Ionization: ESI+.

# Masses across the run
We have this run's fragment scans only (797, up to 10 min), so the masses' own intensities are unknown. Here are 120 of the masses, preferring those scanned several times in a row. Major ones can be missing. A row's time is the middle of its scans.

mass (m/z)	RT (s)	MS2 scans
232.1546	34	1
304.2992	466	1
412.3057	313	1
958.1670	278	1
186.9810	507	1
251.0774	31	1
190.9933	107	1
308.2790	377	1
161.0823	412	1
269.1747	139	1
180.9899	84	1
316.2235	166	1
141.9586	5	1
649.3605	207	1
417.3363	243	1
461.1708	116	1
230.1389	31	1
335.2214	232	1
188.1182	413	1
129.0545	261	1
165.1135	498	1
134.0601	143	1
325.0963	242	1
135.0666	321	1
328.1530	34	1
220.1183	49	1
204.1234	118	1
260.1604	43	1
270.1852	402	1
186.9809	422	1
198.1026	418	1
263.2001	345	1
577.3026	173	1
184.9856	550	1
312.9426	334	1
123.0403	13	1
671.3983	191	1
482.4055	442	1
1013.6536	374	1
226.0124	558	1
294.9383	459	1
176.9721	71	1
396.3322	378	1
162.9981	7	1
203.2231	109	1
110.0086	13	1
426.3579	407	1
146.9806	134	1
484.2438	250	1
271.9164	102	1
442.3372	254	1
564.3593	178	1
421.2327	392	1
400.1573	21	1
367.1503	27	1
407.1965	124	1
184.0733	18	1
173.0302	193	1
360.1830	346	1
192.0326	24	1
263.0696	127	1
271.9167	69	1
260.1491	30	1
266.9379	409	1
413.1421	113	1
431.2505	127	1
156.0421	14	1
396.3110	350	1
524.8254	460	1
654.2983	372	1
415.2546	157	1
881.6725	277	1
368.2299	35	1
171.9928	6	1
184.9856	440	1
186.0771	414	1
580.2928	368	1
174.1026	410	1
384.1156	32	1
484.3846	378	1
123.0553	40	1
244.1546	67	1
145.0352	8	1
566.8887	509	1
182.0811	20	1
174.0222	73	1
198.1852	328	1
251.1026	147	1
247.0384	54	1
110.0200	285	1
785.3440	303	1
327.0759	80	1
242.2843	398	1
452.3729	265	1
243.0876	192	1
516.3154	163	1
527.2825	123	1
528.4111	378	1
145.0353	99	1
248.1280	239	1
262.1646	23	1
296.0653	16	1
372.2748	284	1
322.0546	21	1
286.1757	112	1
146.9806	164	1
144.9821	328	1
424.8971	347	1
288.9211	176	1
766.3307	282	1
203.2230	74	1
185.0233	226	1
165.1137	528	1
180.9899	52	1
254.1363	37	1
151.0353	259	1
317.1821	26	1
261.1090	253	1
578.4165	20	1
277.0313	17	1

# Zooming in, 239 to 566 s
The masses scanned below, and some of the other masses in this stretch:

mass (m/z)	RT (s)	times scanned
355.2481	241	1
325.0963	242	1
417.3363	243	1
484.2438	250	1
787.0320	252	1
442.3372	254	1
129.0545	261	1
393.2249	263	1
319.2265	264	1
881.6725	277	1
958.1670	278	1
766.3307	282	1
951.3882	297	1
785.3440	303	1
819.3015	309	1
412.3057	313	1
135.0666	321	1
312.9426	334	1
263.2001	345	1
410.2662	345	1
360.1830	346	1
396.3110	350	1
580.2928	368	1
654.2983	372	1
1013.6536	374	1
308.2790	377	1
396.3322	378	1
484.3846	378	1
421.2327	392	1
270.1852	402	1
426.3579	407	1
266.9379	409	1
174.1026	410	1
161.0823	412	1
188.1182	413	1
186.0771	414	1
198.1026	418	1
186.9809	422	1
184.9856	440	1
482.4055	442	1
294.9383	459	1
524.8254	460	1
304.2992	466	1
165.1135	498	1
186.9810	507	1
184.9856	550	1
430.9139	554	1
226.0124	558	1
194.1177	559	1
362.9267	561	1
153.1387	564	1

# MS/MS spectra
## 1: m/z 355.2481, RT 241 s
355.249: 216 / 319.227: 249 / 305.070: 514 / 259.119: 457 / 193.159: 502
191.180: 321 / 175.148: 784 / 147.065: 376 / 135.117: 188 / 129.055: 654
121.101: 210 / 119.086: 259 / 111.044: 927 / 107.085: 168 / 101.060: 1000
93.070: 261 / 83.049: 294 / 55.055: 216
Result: Composition C20H35O5+; not identified further.
Assigned peaks: 55.055: C4H7+; 83.049: C5H7O+; 93.070: C7H9+; 101.060: C5H9O2+; 107.085: C8H11+; 111.044: C6H7O2+; 119.086: C9H11+; 121.101: C9H13+; 129.055: C6H9O3+; 135.117: C10H15+; 147.065: C6H11O4+; 175.148: C13H19+; 191.180: C14H23+; 193.159: C13H21O+; 319.227: C20H31O3+ (loss of 2 H2O); 355.249: precursor
Candidates for C20H34O5 [M+H]+, with the chance of each: CCCCCCC=CC1C(O)CC(O)C1CC(=O)CCCCC(=O)O: 0.10; CCCCCC(O)C=CC1CCC(O)C1CC(=O)CCCCC(=O)O (in silico): 0.09; 6-beta-Prostaglandin I1, CCCCCC(O)C=CC1C(O)CC2OC(CCCCC(=O)O)CC21: 0.08; other: 0.73

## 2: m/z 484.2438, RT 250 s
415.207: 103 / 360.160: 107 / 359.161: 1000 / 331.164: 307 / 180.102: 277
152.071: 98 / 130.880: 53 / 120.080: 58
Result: Composition C26H34N3O6+; not identified further. Likely class: Tetrapyrroles and derivatives.
Assigned peaks: 120.080: C8H10N+; 152.071: C8H10NO2+; 180.102: C10H14NO2+; 359.161: C19H23N2O5+; 360.160: C23H22NO3+

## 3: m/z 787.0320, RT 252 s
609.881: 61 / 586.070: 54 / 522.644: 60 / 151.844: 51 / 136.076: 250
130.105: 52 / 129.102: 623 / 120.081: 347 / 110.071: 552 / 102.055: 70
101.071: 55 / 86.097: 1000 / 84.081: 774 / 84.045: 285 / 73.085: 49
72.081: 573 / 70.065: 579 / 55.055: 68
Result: Fragments with one fitting formula: 136.076 C8H10NO+, 129.102 C6H13N2O+, 120.081 C8H10N+, 110.071 C5H8N3+, 102.055 C4H8NO2+, 101.071 C4H9N2O+, 86.097 C5H12N+, 84.081 C5H10N+, 84.045 C4H6NO+, 72.081 C4H10N+, 70.065 C4H8N+, 55.055 C4H7+. Possible markers: 136.076 (tyrosine immonium), 120.081 (phenylalanine immonium), 110.071 (histidine immonium).

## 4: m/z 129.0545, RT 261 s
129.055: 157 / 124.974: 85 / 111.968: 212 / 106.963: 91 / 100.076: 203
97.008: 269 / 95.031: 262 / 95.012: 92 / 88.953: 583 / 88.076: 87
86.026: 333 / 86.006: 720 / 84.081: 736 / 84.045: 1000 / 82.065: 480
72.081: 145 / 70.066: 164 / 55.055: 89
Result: Fragments with one fitting formula: 84.045 C4H6NO+, 55.055 C4H7+. Possible markers: 84.045 (glutamate or glutamine fragment).

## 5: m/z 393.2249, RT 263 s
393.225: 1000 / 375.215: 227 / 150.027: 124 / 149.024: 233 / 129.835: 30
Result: Ion C20H34NaO6+, likely [M+Na]+ of C20H34O6; structure open.
Assigned peaks: 149.024: C8H5O3+; 375.215: C20H32NaO5+ (loss of H2O); 393.225: precursor
Candidates for C20H34O6 [M+Na]+, with the chance of each: 6-keto-PGF1a, CCCCCC(O)C=CC1C(O)CC(O)C1CC(=O)CCCCC(=O)O: 0.21; 19R-Hydroxy-PGE1, CC(O)CCCC(O)C=CC1C(O)CC(=O)C1CCCCCCC(=O)O: 0.06; O=C(O)CCCCCCC1OC1CCC1OC1CCCCCCC(=O)O: 0.05; 19-hydroxyprostaglandin H1, CC(O)CCCC(O)C=CC1C2CC(OO2)C1CCCCCCC(=O)O: 0.04; other: 0.64

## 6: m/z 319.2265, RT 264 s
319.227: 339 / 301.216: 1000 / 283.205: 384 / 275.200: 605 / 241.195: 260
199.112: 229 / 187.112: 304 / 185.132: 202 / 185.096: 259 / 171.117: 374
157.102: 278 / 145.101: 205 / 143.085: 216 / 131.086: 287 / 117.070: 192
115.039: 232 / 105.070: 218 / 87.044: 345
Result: PGB1, C20H32O4, [M+H-H2O]+, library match (level 2). SMILES CCCCCC(O)C=CC1=C(CCCCCCC(=O)O)C(=O)CC1. (Lipids and lipid-like molecules > Fatty Acyls).
Assigned peaks: 87.044: C4H7O2+ (*CCCC(=O)O); 105.070: C8H9+; 115.039: C5H7O3+; 117.070: C9H9+; 131.086: C10H11+; 143.085: C11H11+; 145.101: C11H13+; 157.102: C12H13+; 171.117: C13H15+; 185.132: C14H17+; 187.112: C13H15O+; 241.195: C18H25+ (loss of C2H6O3); 275.200: C18H27O2+ (loss of C2H4O); 283.205: C20H27O+ (loss of 2 H2O); 301.216: C20H29O2+ (loss of H2O); 319.227: precursor

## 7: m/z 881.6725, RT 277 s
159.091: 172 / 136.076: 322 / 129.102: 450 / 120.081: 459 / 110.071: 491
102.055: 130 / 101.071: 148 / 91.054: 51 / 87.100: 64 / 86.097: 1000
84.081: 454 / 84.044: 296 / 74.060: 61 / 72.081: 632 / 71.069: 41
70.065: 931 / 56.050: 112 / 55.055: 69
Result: Fragments with one fitting formula: 159.091 C10H11N2+, 136.076 C8H10NO+, 129.102 C6H13N2O+, 120.081 C8H10N+, 110.071 C5H8N3+, 102.055 C4H8NO2+, 101.071 C4H9N2O+, 91.054 C7H7+, 86.097 C5H12N+, 84.081 C5H10N+, 84.044 C4H6NO+, 74.060 C3H8NO+, 72.081 C4H10N+, 70.065 C4H8N+, 56.050 C3H6N+, 55.055 C4H7+. Possible markers: 159.091 (tryptophan immonium), 136.076 (tyrosine immonium), 120.081 (phenylalanine immonium).

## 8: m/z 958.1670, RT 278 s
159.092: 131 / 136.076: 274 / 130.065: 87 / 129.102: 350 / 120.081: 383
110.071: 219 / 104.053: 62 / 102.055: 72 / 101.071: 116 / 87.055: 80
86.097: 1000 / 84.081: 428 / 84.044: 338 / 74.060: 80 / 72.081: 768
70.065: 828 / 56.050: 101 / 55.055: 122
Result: Fragments with one fitting formula: 159.092 C10H11N2+, 136.076 C8H10NO+, 130.065 C9H8N+, 129.102 C6H13N2O+, 120.081 C8H10N+, 110.071 C5H8N3+, 102.055 C4H8NO2+, 101.071 C4H9N2O+, 87.055 C3H7N2O+, 86.097 C5H12N+, 84.081 C5H10N+, 84.044 C4H6NO+, 74.060 C3H8NO+, 72.081 C4H10N+, 70.065 C4H8N+, 56.050 C3H6N+, 55.055 C4H7+. Possible markers: 136.076 (tyrosine immonium), 120.081 (phenylalanine immonium), 110.071 (histidine immonium).

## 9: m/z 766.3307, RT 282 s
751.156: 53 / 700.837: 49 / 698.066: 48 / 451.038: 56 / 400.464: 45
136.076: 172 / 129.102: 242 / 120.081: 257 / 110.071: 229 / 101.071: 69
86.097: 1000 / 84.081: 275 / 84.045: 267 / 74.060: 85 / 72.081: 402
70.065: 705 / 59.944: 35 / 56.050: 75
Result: Fragments with one fitting formula: 136.076 C8H10NO+, 129.102 C6H13N2O+, 120.081 C8H10N+, 110.071 C5H8N3+, 101.071 C4H9N2O+, 86.097 C5H12N+, 84.081 C5H10N+, 84.045 C4H6NO+, 74.060 C3H8NO+, 72.081 C4H10N+, 70.065 C4H8N+, 56.050 C3H6N+. Possible markers: 136.076 (tyrosine immonium), 120.081 (phenylalanine immonium), 110.071 (histidine immonium).

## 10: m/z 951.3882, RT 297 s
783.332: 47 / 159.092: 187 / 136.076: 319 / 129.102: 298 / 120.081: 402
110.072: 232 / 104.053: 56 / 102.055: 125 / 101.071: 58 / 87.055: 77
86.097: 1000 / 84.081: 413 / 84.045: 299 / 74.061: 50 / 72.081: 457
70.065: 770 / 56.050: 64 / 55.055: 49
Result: Fragments with one fitting formula: 159.092 C10H11N2+, 136.076 C8H10NO+, 129.102 C6H13N2O+, 120.081 C8H10N+, 110.072 C5H8N3+, 102.055 C4H8NO2+, 101.071 C4H9N2O+, 87.055 C3H7N2O+, 86.097 C5H12N+, 84.081 C5H10N+, 84.045 C4H6NO+, 74.061 C3H8NO+, 72.081 C4H10N+, 70.065 C4H8N+, 56.050 C3H6N+. Possible markers: 159.092 (tryptophan immonium), 136.076 (tyrosine immonium), 120.081 (phenylalanine immonium).

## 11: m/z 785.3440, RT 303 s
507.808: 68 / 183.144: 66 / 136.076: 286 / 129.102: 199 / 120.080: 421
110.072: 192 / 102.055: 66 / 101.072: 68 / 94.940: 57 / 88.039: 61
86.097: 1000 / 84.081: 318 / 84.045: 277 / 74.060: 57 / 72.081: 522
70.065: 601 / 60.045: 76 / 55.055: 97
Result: Fragments with one fitting formula: 136.076 C8H10NO+, 129.102 C6H13N2O+, 120.080 C8H10N+, 110.072 C5H8N3+, 102.055 C4H8NO2+, 86.097 C5H12N+, 84.081 C5H10N+, 84.045 C4H6NO+, 74.060 C3H8NO+, 72.081 C4H10N+, 70.065 C4H8N+, 60.045 C2H6NO+, 55.055 C4H7+. Possible markers: 136.076 (tyrosine immonium), 120.080 (phenylalanine immonium), 110.072 (histidine immonium).

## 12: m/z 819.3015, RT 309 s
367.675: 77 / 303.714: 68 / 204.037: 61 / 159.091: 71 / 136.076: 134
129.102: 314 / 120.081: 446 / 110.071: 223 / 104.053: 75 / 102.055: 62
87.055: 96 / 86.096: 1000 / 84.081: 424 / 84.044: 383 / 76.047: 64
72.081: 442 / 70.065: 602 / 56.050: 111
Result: Fragments with one fitting formula: 159.091 C10H11N2+, 136.076 C8H10NO+, 129.102 C6H13N2O+, 120.081 C8H10N+, 110.071 C5H8N3+, 102.055 C4H8NO2+, 87.055 C3H7N2O+, 86.096 C5H12N+, 84.081 C5H10N+, 84.044 C4H6NO+, 72.081 C4H10N+, 70.065 C4H8N+, 56.050 C3H6N+. Possible markers: 120.081 (phenylalanine immonium), 110.071 (histidine immonium), 86.096 (leucine or isoleucine immonium).

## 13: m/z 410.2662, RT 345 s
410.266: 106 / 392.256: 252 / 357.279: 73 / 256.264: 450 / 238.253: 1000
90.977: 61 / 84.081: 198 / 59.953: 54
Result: Lipid LPE O-14:1 (C19H40NO6P, [M+H]+); chains and positions are not fixed.
Assigned peaks: 84.081: C5H10N+; 238.253: C16H32N+; 256.264: C16H34NO+; 392.256: C19H39NO5P+ (loss of H2O); 410.266: precursor

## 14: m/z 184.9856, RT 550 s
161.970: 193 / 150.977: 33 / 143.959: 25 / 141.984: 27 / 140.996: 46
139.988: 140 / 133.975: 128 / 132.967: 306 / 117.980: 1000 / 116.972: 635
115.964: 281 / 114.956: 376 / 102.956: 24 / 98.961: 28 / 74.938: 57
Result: Reads as inorganic or metal-containing ion.

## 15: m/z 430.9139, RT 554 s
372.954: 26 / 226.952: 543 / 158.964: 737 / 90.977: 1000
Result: Reads as salt cluster ion.

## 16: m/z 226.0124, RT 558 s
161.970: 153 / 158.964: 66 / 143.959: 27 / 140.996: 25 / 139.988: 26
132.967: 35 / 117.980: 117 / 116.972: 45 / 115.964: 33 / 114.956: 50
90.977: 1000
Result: Reads as inorganic or metal-containing ion.

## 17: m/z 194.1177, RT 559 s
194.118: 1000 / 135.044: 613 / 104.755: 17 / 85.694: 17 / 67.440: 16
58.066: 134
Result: [M]+ of C11H16NO2; best candidate, uncertain: (4-carboxyphenyl)methyl-trimethylazanium, C[N+](C)(C)Cc1ccc(C(=O)O)cc1.
Assigned peaks: 58.066: C3H8N+; 135.044: C8H7O2+ (loss of C3H9N); 194.118: precursor
Candidates for C11H16NO2 [M]+, with the chance of each: (4-carboxyphenyl)methyl-trimethylazanium, C[N+](C)(C)Cc1ccc(C(=O)O)cc1: 0.58; (3-carboxyphenyl)methyl-trimethylazanium, C[N+](C)(C)Cc1cccc(C(=O)O)c1: 0.06; other: 0.36

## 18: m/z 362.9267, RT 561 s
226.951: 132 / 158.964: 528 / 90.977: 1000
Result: Reads as salt cluster ion.

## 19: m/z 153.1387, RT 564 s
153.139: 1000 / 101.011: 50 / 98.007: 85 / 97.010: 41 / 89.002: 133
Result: Tentative composition C9H17N2+. This scan alone may not settle the call.

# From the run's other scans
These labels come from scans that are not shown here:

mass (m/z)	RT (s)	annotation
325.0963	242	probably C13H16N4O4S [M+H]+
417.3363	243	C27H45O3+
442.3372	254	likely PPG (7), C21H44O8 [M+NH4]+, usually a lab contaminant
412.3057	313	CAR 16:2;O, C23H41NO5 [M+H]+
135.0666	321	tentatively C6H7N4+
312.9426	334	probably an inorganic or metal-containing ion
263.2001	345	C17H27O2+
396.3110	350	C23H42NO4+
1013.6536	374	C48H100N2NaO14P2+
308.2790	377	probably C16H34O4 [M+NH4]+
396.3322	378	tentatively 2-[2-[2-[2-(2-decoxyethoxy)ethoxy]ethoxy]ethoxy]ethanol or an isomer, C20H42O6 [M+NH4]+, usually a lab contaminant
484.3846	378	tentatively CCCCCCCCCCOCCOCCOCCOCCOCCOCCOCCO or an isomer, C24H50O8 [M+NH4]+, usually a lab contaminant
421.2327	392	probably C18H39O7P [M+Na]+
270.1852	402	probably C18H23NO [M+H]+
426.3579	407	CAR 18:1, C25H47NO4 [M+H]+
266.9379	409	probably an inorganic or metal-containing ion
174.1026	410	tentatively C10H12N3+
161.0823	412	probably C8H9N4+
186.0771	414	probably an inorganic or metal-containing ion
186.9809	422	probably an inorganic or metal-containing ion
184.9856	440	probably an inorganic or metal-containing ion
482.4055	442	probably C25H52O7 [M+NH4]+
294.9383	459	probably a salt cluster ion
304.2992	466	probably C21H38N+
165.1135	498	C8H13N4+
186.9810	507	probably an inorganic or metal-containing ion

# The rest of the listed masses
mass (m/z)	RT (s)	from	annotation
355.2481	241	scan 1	C20H35O5+
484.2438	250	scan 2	C26H34N3O6+
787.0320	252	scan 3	not assigned
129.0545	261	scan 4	not assigned
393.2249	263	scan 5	probably C20H34O6 [M+Na]+
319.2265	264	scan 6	putatively PGB1, C20H32O4 [M+H-H2O]+
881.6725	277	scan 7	not assigned
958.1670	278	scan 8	not assigned
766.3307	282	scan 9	not assigned
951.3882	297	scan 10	not assigned
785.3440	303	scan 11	not assigned
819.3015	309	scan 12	not assigned
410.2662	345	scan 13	LPE O-14:1, C19H40NO6P [M+H]+
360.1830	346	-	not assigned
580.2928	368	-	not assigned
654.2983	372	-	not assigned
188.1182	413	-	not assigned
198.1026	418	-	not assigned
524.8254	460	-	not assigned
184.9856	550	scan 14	probably an inorganic or metal-containing ion
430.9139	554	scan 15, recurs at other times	probably a salt cluster ion (perhaps background, or a peak's tail)
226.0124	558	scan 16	probably an inorganic or metal-containing ion
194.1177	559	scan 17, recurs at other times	tentatively (4-carboxyphenyl)methyl-trimethylazanium, C11H16NO2 [M]+, usually a lab contaminant (perhaps background, or a peak's tail)
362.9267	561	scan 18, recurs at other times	probably a salt cluster ion (perhaps background, or a peak's tail)
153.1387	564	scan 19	tentatively C9H17N2+